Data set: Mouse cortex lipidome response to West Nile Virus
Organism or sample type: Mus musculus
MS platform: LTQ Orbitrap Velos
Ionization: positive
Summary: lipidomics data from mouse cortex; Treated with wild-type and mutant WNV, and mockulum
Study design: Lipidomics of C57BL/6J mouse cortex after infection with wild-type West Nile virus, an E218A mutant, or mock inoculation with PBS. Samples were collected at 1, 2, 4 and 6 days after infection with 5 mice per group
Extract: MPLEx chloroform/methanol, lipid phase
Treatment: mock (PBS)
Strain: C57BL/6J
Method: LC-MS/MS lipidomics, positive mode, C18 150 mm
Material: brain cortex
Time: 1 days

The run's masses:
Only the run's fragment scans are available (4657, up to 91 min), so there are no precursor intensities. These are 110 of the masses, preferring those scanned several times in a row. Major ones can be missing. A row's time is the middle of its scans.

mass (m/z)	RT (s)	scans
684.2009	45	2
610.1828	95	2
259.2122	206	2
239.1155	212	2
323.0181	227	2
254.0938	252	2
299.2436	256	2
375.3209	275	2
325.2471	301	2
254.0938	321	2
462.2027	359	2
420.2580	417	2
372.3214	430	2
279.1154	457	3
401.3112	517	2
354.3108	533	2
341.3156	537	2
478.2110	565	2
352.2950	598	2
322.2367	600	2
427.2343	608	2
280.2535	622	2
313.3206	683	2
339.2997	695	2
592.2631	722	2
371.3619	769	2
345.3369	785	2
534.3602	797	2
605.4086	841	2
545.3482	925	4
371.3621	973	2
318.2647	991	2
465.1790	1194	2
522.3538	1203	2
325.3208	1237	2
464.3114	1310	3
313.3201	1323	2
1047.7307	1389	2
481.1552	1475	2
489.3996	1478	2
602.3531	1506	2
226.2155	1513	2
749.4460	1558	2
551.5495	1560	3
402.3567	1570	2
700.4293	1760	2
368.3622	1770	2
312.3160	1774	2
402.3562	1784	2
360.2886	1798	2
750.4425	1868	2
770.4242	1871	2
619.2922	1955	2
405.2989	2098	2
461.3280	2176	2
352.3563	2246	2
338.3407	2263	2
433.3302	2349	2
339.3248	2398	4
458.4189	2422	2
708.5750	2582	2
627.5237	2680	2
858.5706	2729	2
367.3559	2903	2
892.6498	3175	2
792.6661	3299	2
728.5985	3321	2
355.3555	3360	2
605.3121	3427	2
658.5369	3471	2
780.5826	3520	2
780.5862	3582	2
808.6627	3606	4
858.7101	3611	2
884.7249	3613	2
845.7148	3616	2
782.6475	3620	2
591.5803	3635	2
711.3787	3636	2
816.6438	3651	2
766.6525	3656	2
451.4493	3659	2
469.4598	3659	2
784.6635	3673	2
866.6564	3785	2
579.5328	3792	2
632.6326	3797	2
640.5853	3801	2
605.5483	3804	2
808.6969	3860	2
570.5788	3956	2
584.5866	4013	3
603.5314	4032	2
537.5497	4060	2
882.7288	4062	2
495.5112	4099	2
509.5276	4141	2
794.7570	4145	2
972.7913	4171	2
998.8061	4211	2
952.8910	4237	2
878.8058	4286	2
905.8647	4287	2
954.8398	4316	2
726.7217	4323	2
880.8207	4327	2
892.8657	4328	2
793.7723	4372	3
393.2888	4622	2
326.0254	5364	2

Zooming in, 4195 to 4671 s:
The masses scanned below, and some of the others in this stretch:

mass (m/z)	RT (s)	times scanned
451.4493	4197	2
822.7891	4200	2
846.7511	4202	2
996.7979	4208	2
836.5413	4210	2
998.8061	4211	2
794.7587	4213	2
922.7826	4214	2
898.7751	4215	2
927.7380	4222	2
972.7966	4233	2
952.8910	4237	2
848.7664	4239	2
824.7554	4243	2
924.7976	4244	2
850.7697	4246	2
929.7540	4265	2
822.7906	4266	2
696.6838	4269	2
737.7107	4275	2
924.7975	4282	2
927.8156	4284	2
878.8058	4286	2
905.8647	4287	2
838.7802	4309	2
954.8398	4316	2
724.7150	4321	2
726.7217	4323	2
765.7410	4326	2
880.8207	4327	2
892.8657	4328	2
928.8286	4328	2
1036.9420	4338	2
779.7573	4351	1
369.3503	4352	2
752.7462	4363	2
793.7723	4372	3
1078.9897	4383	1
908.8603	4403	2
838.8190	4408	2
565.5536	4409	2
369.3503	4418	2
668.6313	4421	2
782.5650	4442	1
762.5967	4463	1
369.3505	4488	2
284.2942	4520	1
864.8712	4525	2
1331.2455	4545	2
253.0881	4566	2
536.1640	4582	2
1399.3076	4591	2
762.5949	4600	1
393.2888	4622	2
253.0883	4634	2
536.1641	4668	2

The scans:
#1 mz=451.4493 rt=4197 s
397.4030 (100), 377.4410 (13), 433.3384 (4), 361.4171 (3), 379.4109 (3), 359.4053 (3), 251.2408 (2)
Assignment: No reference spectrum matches. Candidate ion formulas, none certain: C30H59O2+ 0.31.

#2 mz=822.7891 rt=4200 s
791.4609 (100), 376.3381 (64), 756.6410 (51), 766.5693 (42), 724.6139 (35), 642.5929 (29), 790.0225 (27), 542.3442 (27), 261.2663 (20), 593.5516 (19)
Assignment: Tentative composition C52H104NO5+. This scan alone may not settle the call.

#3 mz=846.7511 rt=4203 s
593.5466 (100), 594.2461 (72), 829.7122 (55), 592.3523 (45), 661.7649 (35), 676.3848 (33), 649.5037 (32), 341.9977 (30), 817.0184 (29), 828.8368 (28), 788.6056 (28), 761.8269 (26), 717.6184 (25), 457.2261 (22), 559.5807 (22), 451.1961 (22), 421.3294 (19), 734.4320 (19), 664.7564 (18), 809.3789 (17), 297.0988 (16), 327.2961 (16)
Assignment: Tentative composition C53H100NO6+.

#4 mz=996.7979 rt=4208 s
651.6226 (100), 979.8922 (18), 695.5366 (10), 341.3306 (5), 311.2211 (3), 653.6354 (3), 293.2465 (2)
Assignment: Tentative composition C65H106NO6+.

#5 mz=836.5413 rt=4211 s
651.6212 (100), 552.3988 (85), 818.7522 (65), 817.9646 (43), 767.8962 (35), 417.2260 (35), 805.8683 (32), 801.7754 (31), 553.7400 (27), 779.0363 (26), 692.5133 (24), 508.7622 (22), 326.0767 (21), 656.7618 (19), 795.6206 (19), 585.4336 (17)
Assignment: Composition C46H79NO10P+; not identified further. This scan alone may not settle the call.

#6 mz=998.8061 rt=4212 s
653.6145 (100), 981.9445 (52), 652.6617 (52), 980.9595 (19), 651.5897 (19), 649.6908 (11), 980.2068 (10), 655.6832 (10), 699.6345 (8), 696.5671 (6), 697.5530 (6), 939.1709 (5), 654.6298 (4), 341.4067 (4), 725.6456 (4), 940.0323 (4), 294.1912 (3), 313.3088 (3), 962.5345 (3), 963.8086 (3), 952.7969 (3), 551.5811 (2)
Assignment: Composition C65H106NO6+; not identified further. The selected precursor is its M+2 isotope peak.

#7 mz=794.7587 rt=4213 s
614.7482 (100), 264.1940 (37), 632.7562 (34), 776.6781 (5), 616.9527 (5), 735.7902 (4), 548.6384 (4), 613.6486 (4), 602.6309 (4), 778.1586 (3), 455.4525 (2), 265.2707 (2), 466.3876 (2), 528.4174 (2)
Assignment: Tentative composition C50H100NO5+. This scan alone may not settle the call.

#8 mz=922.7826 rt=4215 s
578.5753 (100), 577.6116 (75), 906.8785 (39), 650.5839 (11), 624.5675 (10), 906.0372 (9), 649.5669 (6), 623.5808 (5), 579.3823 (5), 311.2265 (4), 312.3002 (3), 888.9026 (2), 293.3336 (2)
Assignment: C59H104NO6+; most likely C59H100O6 as [M+NH4]+. No structure assigned. Estimated probability 0.82.
Fragment ions:
- m/z 578.5753 C42H74+•

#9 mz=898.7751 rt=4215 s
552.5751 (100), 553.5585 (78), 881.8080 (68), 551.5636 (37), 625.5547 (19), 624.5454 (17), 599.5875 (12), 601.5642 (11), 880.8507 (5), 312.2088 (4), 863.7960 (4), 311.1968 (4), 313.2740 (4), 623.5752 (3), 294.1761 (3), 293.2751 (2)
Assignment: Tentative composition C57H102NO6+. The selected precursor is its M+2 isotope peak.

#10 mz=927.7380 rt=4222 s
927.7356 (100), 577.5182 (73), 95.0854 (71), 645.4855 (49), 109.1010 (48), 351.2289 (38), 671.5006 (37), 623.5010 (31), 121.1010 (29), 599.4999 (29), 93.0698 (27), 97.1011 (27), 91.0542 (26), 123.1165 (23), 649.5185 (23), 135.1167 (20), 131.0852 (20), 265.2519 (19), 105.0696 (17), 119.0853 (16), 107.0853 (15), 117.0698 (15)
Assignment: Tentative composition C59H100NaO6+.
Fragment ions:
- m/z 91.0542 C7H7+
- m/z 93.0698 C7H9+
- m/z 95.0854 C7H11+
- m/z 97.1011 C7H13+
- m/z 105.0696 C8H9+
- m/z 107.0853 C8H11+
- m/z 109.1010 C8H13+
- m/z 117.0698 C9H9+
- m/z 119.0853 C9H11+
- m/z 121.1010 C9H13+
- m/z 123.1165 C9H15+
- m/z 131.0852 C10H11+
- m/z 135.1167 C10H15+
- m/z 265.2519 C18H33O+
- m/z 351.2289 C22H32NaO2+
- m/z 671.5006 C43H68NaO4+
- m/z 927.7356 C59H100NaO6+ precursor

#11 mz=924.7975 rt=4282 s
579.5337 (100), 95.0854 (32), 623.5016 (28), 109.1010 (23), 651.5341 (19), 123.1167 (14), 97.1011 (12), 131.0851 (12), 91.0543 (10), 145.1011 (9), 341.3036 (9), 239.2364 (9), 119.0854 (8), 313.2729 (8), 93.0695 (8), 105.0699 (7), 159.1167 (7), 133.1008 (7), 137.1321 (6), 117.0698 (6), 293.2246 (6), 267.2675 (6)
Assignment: [M+NH4]+ of TG 56:6, C59H102O6 (rule-based lipid annotation).
Fragment ions:
- m/z 91.0543 C7H7+
- m/z 93.0695 C7H9+
- m/z 95.0854 C7H11+
- m/z 97.1011 C7H13+
- m/z 105.0699 C8H9+
- m/z 109.1010 C8H13+
- m/z 117.0698 C9H9+
- m/z 119.0854 C9H11+
- m/z 123.1167 C9H15+
- m/z 131.0851 C10H11+
- m/z 133.1008 C10H13+
- m/z 137.1321 C10H17+
- m/z 145.1011 C11H13+
- m/z 159.1167 C12H15+
- m/z 239.2364 C16H31O+
- m/z 267.2675 C18H35O+
- m/z 313.2729 C19H37O3+
- m/z 341.3036 C21H41O3+
- m/z 579.5337 C37H71O4+
- m/z 623.5016 C41H67O4+
- m/z 651.5341 C43H71O4+

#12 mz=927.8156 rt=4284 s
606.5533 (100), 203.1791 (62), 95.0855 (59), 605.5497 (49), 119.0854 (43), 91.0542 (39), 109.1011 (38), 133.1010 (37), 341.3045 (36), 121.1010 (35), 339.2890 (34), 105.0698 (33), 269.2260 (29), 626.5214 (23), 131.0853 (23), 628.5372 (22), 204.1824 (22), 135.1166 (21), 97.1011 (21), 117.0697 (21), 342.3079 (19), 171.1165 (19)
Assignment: Tentative composition C59H108NO6+. The selected precursor is its M+1 isotope peak. Estimated probability 0.67.

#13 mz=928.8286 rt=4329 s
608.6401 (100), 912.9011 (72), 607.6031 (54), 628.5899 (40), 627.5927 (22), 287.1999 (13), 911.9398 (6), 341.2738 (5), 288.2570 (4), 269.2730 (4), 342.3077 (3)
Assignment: Tentative composition C59H110NO6+. Some main peaks are unassigned, so the spectrum may be mixed.

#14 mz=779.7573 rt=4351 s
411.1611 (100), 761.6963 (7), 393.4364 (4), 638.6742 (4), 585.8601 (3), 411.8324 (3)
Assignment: Tentative composition C49H99N2O4+. This ion alone may not settle the call.

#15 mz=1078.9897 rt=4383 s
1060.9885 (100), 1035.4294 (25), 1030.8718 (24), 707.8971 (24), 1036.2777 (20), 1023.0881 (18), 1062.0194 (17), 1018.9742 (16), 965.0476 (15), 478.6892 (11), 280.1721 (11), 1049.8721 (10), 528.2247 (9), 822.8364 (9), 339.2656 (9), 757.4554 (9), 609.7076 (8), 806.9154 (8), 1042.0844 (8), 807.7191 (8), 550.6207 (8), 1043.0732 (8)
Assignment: Tentative composition C67H132NO8+.

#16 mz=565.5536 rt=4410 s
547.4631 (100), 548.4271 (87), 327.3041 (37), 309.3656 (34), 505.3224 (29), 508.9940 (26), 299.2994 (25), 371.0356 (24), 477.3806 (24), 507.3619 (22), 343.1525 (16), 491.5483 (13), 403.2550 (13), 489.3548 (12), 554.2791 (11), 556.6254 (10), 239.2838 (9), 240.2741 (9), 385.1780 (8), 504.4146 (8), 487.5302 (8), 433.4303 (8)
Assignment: Tentative composition C37H73O3+. This scan alone may not settle the call.

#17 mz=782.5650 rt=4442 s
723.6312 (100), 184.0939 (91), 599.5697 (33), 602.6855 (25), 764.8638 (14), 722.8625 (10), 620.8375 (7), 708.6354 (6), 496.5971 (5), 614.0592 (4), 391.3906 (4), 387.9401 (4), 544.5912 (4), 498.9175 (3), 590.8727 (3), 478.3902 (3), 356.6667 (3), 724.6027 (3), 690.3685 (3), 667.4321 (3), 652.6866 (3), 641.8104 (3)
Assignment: Composition C42H82NNaO8P+; not identified further. This ion alone may not settle the call.

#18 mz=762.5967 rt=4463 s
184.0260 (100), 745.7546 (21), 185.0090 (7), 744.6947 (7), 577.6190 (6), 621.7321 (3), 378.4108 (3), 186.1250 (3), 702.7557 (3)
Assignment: Tentative composition C42H85NO8P+. Some main peaks are unassigned, so the spectrum may be mixed.

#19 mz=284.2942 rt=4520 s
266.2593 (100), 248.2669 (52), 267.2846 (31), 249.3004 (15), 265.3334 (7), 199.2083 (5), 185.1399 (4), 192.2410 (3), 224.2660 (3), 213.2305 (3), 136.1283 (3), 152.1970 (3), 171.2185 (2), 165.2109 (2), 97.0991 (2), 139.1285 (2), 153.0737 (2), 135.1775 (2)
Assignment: Composition C18H38NO+; not identified further. Estimated probability 0.96.

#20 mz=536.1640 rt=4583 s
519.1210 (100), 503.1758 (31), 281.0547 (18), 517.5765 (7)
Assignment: Likely siloxane background ion. This scan alone may not settle the call. Estimated probability 0.93.

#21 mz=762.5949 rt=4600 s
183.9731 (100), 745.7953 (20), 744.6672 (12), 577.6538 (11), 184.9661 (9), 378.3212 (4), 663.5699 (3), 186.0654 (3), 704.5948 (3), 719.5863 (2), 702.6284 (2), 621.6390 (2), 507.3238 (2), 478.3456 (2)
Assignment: Tentative composition C42H85NO8P+. This scan alone may not settle the call. Some main peaks are unassigned, so the spectrum may be mixed.

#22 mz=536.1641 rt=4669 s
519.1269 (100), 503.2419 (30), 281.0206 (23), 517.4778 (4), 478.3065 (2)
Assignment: Likely siloxane background ion. This scan alone may not settle the call. Estimated probability 0.93.

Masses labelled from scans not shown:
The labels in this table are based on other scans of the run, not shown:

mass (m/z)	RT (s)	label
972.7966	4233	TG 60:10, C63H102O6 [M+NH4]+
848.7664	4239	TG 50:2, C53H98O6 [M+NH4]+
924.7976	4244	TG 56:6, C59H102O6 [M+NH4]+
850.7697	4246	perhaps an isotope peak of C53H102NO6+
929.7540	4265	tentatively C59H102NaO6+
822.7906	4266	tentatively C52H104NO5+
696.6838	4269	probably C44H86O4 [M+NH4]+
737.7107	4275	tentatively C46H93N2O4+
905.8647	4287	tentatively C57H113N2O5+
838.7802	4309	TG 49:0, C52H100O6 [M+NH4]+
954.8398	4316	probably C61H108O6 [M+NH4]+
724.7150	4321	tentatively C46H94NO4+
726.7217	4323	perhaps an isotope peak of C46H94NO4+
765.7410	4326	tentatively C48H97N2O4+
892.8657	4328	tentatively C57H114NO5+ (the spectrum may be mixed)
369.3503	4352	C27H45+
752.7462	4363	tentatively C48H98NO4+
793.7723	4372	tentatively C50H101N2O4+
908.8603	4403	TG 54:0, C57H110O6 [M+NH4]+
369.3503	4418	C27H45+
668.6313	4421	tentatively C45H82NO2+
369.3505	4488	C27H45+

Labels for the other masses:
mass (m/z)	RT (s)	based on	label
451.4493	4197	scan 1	unknown
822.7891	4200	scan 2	tentatively C52H104NO5+
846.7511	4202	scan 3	tentatively C53H100NO6+
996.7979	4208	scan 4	tentatively C65H106NO6+
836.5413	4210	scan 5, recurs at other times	probably C46H79NO10P+ (perhaps background, or a peak's tail)
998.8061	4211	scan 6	perhaps an isotope peak of C65H106NO6+
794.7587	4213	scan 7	tentatively C50H100NO5+
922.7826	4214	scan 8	probably C59H100O6 [M+NH4]+
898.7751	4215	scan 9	perhaps an isotope peak of C57H102NO6+
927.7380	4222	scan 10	tentatively C59H100NaO6+
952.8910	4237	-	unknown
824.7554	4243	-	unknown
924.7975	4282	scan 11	TG 56:6, C59H102O6 [M+NH4]+
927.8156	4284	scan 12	perhaps an isotope peak of C59H108NO6+
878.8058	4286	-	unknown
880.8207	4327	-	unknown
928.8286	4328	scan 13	tentatively C59H110NO6+ (the spectrum may be mixed)
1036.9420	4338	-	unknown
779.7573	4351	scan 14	tentatively C49H99N2O4+
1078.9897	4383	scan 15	tentatively C67H132NO8+
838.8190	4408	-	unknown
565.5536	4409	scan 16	tentatively C37H73O3+
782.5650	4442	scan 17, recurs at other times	probably C42H82NNaO8P+ (perhaps background, or a peak's tail)
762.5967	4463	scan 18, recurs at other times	tentatively C42H85NO8P+ (the spectrum may be mixed) (perhaps background, or a peak's tail)
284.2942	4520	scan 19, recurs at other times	C18H38NO+ (perhaps background, or a peak's tail)
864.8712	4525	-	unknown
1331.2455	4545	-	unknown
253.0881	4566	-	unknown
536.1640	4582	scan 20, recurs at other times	probably a siloxane background ion (perhaps background, or a peak's tail)
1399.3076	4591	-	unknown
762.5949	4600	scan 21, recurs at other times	tentatively C42H85NO8P+ (the spectrum may be mixed) (perhaps background, or a peak's tail)
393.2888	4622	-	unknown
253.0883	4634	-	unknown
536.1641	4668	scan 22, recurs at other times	probably a siloxane background ion (perhaps background, or a peak's tail)